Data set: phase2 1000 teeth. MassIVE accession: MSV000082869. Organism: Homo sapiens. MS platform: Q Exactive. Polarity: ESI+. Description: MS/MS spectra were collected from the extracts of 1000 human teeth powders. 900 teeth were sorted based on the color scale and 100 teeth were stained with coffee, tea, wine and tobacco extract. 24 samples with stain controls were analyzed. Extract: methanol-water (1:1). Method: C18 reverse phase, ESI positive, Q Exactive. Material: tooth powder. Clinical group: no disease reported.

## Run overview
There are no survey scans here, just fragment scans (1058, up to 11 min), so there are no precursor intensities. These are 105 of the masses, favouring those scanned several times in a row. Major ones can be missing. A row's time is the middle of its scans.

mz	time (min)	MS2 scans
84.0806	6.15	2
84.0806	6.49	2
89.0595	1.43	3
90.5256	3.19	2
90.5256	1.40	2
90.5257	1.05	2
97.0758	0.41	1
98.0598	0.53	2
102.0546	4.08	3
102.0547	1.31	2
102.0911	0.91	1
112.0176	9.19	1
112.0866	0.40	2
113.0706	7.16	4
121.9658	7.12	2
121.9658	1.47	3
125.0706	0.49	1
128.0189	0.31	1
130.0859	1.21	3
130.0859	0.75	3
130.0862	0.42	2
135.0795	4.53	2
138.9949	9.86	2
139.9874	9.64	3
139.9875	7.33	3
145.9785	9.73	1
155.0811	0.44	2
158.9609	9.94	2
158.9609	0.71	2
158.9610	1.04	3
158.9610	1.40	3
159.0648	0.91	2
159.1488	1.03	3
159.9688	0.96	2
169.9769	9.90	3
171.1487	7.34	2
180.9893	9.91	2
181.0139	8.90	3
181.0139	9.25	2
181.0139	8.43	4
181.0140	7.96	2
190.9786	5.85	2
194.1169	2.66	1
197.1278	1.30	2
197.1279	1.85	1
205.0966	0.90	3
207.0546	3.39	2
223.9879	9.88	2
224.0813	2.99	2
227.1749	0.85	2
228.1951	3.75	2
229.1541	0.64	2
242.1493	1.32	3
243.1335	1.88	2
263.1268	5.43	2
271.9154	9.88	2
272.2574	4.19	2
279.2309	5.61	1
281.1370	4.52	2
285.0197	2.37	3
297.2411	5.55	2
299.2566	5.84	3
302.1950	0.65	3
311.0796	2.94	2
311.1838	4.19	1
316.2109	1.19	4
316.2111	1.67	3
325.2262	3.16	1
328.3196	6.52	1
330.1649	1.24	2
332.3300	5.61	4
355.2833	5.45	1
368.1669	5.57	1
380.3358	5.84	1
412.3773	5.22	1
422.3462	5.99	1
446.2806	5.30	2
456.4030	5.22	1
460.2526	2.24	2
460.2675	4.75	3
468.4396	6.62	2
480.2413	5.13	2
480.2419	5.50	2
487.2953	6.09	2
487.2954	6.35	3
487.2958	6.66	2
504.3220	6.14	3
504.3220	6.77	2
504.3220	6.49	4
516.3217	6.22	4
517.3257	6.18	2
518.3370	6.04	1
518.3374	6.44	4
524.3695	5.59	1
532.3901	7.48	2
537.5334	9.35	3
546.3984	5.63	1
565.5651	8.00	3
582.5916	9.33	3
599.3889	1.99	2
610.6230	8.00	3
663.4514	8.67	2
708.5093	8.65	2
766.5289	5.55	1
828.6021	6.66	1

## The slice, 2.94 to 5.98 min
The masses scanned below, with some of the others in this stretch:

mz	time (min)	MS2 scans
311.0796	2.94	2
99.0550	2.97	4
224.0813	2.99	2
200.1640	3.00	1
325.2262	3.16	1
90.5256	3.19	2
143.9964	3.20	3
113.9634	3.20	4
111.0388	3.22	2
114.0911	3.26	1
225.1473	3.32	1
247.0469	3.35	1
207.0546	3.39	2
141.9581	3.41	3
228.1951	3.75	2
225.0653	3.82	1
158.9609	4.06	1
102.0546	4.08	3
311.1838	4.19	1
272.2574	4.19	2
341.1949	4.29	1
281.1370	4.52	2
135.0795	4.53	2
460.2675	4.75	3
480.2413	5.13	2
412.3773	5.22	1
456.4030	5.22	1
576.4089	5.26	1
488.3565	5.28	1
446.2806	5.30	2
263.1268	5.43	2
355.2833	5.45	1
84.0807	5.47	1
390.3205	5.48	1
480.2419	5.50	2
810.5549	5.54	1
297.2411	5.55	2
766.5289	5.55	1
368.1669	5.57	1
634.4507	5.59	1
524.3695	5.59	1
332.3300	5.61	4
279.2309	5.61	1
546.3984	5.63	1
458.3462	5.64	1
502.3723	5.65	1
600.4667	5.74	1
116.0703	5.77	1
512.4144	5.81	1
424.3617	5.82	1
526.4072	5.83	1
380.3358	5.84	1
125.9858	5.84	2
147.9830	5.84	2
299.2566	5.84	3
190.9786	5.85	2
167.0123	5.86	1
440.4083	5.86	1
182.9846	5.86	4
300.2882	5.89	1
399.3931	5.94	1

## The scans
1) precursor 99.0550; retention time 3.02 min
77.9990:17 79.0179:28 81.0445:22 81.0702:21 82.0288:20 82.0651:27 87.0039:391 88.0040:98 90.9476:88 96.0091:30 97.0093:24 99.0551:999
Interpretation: C4H7N2O+; most likely C4H6N2O as [M+H]+. No structure assigned.

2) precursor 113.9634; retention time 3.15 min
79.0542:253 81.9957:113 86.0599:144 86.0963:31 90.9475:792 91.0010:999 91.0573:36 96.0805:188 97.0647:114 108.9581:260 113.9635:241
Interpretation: No formula scored well. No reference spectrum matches.

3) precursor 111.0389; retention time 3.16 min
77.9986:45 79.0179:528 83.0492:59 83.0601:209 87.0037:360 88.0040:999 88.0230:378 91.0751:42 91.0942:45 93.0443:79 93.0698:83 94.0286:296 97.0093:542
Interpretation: No formula scored well. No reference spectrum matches.

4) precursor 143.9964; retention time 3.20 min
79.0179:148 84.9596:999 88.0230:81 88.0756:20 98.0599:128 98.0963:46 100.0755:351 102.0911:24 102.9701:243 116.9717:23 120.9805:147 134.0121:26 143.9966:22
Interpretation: Reads as calcium adduct ion (CaC3H6NO3+). (p = 0.58)

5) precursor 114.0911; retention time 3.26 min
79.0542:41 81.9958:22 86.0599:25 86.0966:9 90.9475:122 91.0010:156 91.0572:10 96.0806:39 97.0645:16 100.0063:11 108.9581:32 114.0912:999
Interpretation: The ion is C6H12NO+.

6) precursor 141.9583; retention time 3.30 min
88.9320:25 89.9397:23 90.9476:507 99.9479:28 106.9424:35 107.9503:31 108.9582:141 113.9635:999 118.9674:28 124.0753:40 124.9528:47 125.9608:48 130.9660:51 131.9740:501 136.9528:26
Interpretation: Reads as inorganic or metal-containing ion. (p = 0.80)

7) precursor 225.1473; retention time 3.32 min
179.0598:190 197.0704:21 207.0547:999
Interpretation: The ion is C13H21O3+. This scan alone may not settle the call.

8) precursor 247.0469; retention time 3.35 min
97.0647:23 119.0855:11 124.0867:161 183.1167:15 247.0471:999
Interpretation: The ion is C13H8N2NaO2+. Another ion of the same compound would help confirm this.

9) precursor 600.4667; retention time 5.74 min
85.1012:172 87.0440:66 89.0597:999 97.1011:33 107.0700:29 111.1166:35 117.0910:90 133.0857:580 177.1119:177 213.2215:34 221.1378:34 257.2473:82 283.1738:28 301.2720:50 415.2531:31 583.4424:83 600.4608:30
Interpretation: [M+NH4]+ of C30H62O10; a weak lead is CCCCCCCCCCOCC(C)OCC(C)OCCOCCOCCOCCOCCOCCOCCO or something close to it. (p = 0.50).
Assigned peaks:
- 85.1012 = C6H13+
- 87.0440 = C4H7O2+
- 89.0597 = C4H9O2+
- 117.0910 = C6H13O2+
- 133.0857 = C6H13O3+
- 177.1119 = C8H17O4+
- 257.2473 = C16H33O2+
- 301.2720 = C18H37O3+
- 583.4424 = C30H63O10+ loss of NH3
- 600.4608 = precursor

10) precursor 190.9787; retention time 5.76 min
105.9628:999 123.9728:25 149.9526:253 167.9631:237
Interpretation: Reads as inorganic or metal-containing ion. (p = 0.80)

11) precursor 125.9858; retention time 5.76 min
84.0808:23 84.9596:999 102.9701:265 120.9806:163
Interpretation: Reads as calcium adduct ion (CaC3H4NO2+). (p = 0.65)

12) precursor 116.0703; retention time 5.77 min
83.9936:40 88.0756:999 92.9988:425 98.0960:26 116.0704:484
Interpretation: C5H10NO2+; most likely C5H9NO2 as [M+H]+. No structure assigned. (p = 0.86).
Assigned peaks:
- 88.0756 = C4H10NO+ loss of CO
- 116.0704 = precursor

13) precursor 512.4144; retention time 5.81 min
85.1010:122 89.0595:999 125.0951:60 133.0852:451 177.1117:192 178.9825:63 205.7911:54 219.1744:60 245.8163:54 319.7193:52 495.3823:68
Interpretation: [M+NH4]+ of C26H54O8; a weak lead is Dodecylheptaglycol, CCCCCCCCCCCCOCCOCCOCCOCCOCCOCCOCCO or something close to it. (p = 0.67). Class: Organooxygen compounds.
Assigned peaks:
- 85.1010 = C6H13+
- 89.0595 = C4H9O2+
- 125.0951 = C8H13O+
- 133.0852 = C6H13O3+
- 177.1117 = C8H17O4+
- 219.1744 = C15H23O+

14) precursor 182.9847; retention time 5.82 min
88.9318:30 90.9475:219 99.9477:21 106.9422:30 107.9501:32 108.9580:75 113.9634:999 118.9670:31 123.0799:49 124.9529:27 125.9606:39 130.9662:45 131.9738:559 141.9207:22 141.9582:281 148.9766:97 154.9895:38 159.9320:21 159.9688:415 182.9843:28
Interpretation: Reads as inorganic or metal-containing ion. (p = 0.80)

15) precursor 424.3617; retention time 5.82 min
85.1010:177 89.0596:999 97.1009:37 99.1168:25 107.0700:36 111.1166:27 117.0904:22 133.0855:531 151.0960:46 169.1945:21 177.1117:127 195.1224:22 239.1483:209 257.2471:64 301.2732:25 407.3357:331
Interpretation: Likely Laureth-5, CCCCCCCCCCCCOCCOCCOCCOCCOCCO or a close isomer (C22H46O6, [M+NH4]+). (p = 0.82). Class: Organooxygen compounds.
Assigned peaks:
- 85.1010 = C6H13+
- 151.0960 = C6H15O4+
- 239.1483 = C10H23O6+
- 407.3357 = C22H47O6+ loss of NH3

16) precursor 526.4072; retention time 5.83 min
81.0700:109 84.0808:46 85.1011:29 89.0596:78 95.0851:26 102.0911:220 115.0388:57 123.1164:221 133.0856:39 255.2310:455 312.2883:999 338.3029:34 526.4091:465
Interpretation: Formula candidates: C30H56NO6+, score 0.54. Assuming C30H56NO6+: peaks explained: 312.2883 C19H38NO2+, 255.2310 C16H31O2+, 123.1164 C9H15+, 115.0388 C5H7O3+, 81.0700 C6H9+. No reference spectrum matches.

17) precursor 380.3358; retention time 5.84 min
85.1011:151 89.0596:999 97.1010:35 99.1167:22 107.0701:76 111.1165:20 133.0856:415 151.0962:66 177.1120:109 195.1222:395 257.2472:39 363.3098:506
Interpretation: Likely 3,6,9,12-Tetraoxatetracosan-1-ol, CCCCCCCCCCCCOCCOCCOCCOCCO or a close isomer (C20H42O5, [M+NH4]+). (p = 0.83).
Assigned peaks:
- 85.1011 = C6H13+
- 107.0701 = C4H11O3+
- 151.0962 = C6H15O4+
- 195.1222 = C8H19O5+
- 363.3098 = C20H43O5+ loss of NH3

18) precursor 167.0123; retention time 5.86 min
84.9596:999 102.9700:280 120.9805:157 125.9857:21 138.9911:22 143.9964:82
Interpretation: Reads as inorganic or metal-containing ion. (p = 0.80)

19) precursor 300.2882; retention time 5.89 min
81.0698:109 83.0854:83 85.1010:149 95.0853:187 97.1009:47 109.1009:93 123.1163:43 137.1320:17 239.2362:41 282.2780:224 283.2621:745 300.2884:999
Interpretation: Likely Palmitoylethanolamide, CCCCCCCCCCCCCCCC(=O)NCCO or a close isomer (C18H37NO2, [M+H]+). (p = 0.76).
Assigned peaks:
- 81.0698 = C6H9+
- 83.0854 = C6H11+
- 85.1010 = C6H13+
- 95.0853 = C7H11+
- 97.1009 = C7H13+
- 109.1009 = C8H13+
- 123.1163 = C9H15+
- 239.2362 = C16H31O+ loss of C2H7NO
- 282.2780 = C18H36NO+ loss of H2O
- 283.2621 = C18H35O2+ loss of NH3
- 300.2884 = precursor

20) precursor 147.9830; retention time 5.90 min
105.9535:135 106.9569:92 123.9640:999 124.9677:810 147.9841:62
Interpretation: Reads as inorganic or metal-containing ion. (p = 0.80)

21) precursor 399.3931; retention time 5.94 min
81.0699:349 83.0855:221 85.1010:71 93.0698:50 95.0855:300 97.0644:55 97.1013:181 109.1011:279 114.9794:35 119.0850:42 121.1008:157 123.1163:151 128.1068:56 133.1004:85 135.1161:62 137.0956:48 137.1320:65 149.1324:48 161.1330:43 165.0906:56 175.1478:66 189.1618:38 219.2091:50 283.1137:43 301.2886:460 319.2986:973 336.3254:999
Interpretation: Tentative composition C24H51N2O2+. Another ion of the same compound would help confirm this. (p = 0.59).
Assigned peaks:
- 81.0699 = C6H9+
- 83.0855 = C6H11+
- 85.1010 = C6H13+
- 93.0698 = C7H9+
- 95.0855 = C7H11+
- 97.0644 = C6H9O+
- 97.1013 = C7H13+
- 109.1011 = C8H13+
- 119.0850 = C9H11+
- 121.1008 = C9H13+
- 123.1163 = C9H15+
- 128.1068 = C7H14NO+
- 133.1004 = C10H13+
- 135.1161 = C10H15+
- 137.0956 = C9H13O+
- 137.1320 = C10H17+
- 149.1324 = C11H17+
- 161.1330 = C12H17+
- 175.1478 = C13H19+
- 336.3254 = C22H42NO+

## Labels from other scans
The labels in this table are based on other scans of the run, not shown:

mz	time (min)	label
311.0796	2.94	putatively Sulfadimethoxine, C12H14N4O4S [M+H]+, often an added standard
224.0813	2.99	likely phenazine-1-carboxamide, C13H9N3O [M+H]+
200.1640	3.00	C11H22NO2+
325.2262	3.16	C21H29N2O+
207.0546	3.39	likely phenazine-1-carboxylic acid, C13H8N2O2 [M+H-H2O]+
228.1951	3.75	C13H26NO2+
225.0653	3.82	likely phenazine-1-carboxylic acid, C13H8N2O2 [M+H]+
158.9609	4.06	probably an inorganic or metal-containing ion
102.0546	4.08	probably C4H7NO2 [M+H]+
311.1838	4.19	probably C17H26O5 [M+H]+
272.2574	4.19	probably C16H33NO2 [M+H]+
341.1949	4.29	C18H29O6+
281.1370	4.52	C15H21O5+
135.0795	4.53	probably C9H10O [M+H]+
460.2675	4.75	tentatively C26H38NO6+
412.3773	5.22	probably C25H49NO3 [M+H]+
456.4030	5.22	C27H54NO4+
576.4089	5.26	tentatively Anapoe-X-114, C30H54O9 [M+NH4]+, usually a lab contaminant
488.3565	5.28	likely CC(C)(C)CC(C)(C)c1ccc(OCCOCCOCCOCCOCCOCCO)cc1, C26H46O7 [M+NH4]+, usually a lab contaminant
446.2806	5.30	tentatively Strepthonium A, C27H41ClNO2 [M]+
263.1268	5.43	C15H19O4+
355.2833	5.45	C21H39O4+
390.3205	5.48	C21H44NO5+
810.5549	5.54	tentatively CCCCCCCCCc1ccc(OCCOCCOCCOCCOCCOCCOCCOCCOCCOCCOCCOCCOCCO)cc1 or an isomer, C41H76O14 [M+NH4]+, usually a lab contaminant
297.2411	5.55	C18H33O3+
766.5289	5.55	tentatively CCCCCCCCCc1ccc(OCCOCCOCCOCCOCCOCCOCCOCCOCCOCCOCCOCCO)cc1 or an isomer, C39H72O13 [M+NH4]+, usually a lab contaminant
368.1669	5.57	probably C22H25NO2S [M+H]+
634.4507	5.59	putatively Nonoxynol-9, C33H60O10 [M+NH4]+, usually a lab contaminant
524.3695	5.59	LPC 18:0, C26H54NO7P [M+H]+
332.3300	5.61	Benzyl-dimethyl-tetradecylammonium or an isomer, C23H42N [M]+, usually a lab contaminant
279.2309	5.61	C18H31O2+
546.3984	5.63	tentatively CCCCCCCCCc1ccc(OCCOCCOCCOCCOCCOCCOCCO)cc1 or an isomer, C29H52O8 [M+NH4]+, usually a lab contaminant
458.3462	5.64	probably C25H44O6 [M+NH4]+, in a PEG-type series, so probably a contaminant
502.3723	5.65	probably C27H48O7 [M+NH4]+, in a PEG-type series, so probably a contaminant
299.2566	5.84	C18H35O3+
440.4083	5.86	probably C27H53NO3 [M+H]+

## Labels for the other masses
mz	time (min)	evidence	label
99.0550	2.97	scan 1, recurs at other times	probably C4H6N2O [M+H]+ (perhaps background, or a peak's tail)
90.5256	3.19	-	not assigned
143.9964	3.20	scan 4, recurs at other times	probably a calcium adduct ion (perhaps background, or a peak's tail)
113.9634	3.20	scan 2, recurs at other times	not assigned (perhaps background, or a peak's tail)
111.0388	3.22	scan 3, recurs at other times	not assigned (perhaps background, or a peak's tail)
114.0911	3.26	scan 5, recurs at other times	probably C6H12NO+ (perhaps background, or a peak's tail)
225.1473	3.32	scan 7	probably C13H21O3+
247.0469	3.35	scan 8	probably C13H8N2NaO2+
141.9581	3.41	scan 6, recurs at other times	probably an inorganic or metal-containing ion (perhaps background, or a peak's tail)
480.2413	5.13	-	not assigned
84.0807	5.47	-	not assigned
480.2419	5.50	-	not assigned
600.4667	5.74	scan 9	tentatively CCCCCCCCCCOCC(C)OCC(C)OCCOCCOCCOCCOCCOCCOCCO or an isomer, C30H62O10 [M+NH4]+, usually a lab contaminant
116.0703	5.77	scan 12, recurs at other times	probably C5H9NO2 [M+H]+ (perhaps background, or a peak's tail)
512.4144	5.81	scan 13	tentatively Dodecylheptaglycol or an isomer, C26H54O8 [M+NH4]+, usually a lab contaminant
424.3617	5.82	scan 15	likely Laureth-5 or an isomer, C22H46O6 [M+NH4]+, usually a lab contaminant
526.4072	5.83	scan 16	not assigned
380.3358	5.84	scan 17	likely 3,6,9,12-Tetraoxatetracosan-1-ol or an isomer, C20H42O5 [M+NH4]+, usually a lab contaminant
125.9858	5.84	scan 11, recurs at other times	probably a calcium adduct ion (perhaps background, or a peak's tail)
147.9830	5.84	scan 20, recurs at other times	probably an inorganic or metal-containing ion (perhaps background, or a peak's tail)
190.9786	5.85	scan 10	probably an inorganic or metal-containing ion
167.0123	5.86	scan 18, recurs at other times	probably an inorganic or metal-containing ion (perhaps background, or a peak's tail)
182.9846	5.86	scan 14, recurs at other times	probably an inorganic or metal-containing ion (perhaps background, or a peak's tail)
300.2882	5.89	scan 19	likely Palmitoylethanolamide or an isomer, C18H37NO2 [M+H]+
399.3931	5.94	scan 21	tentatively C24H51N2O2+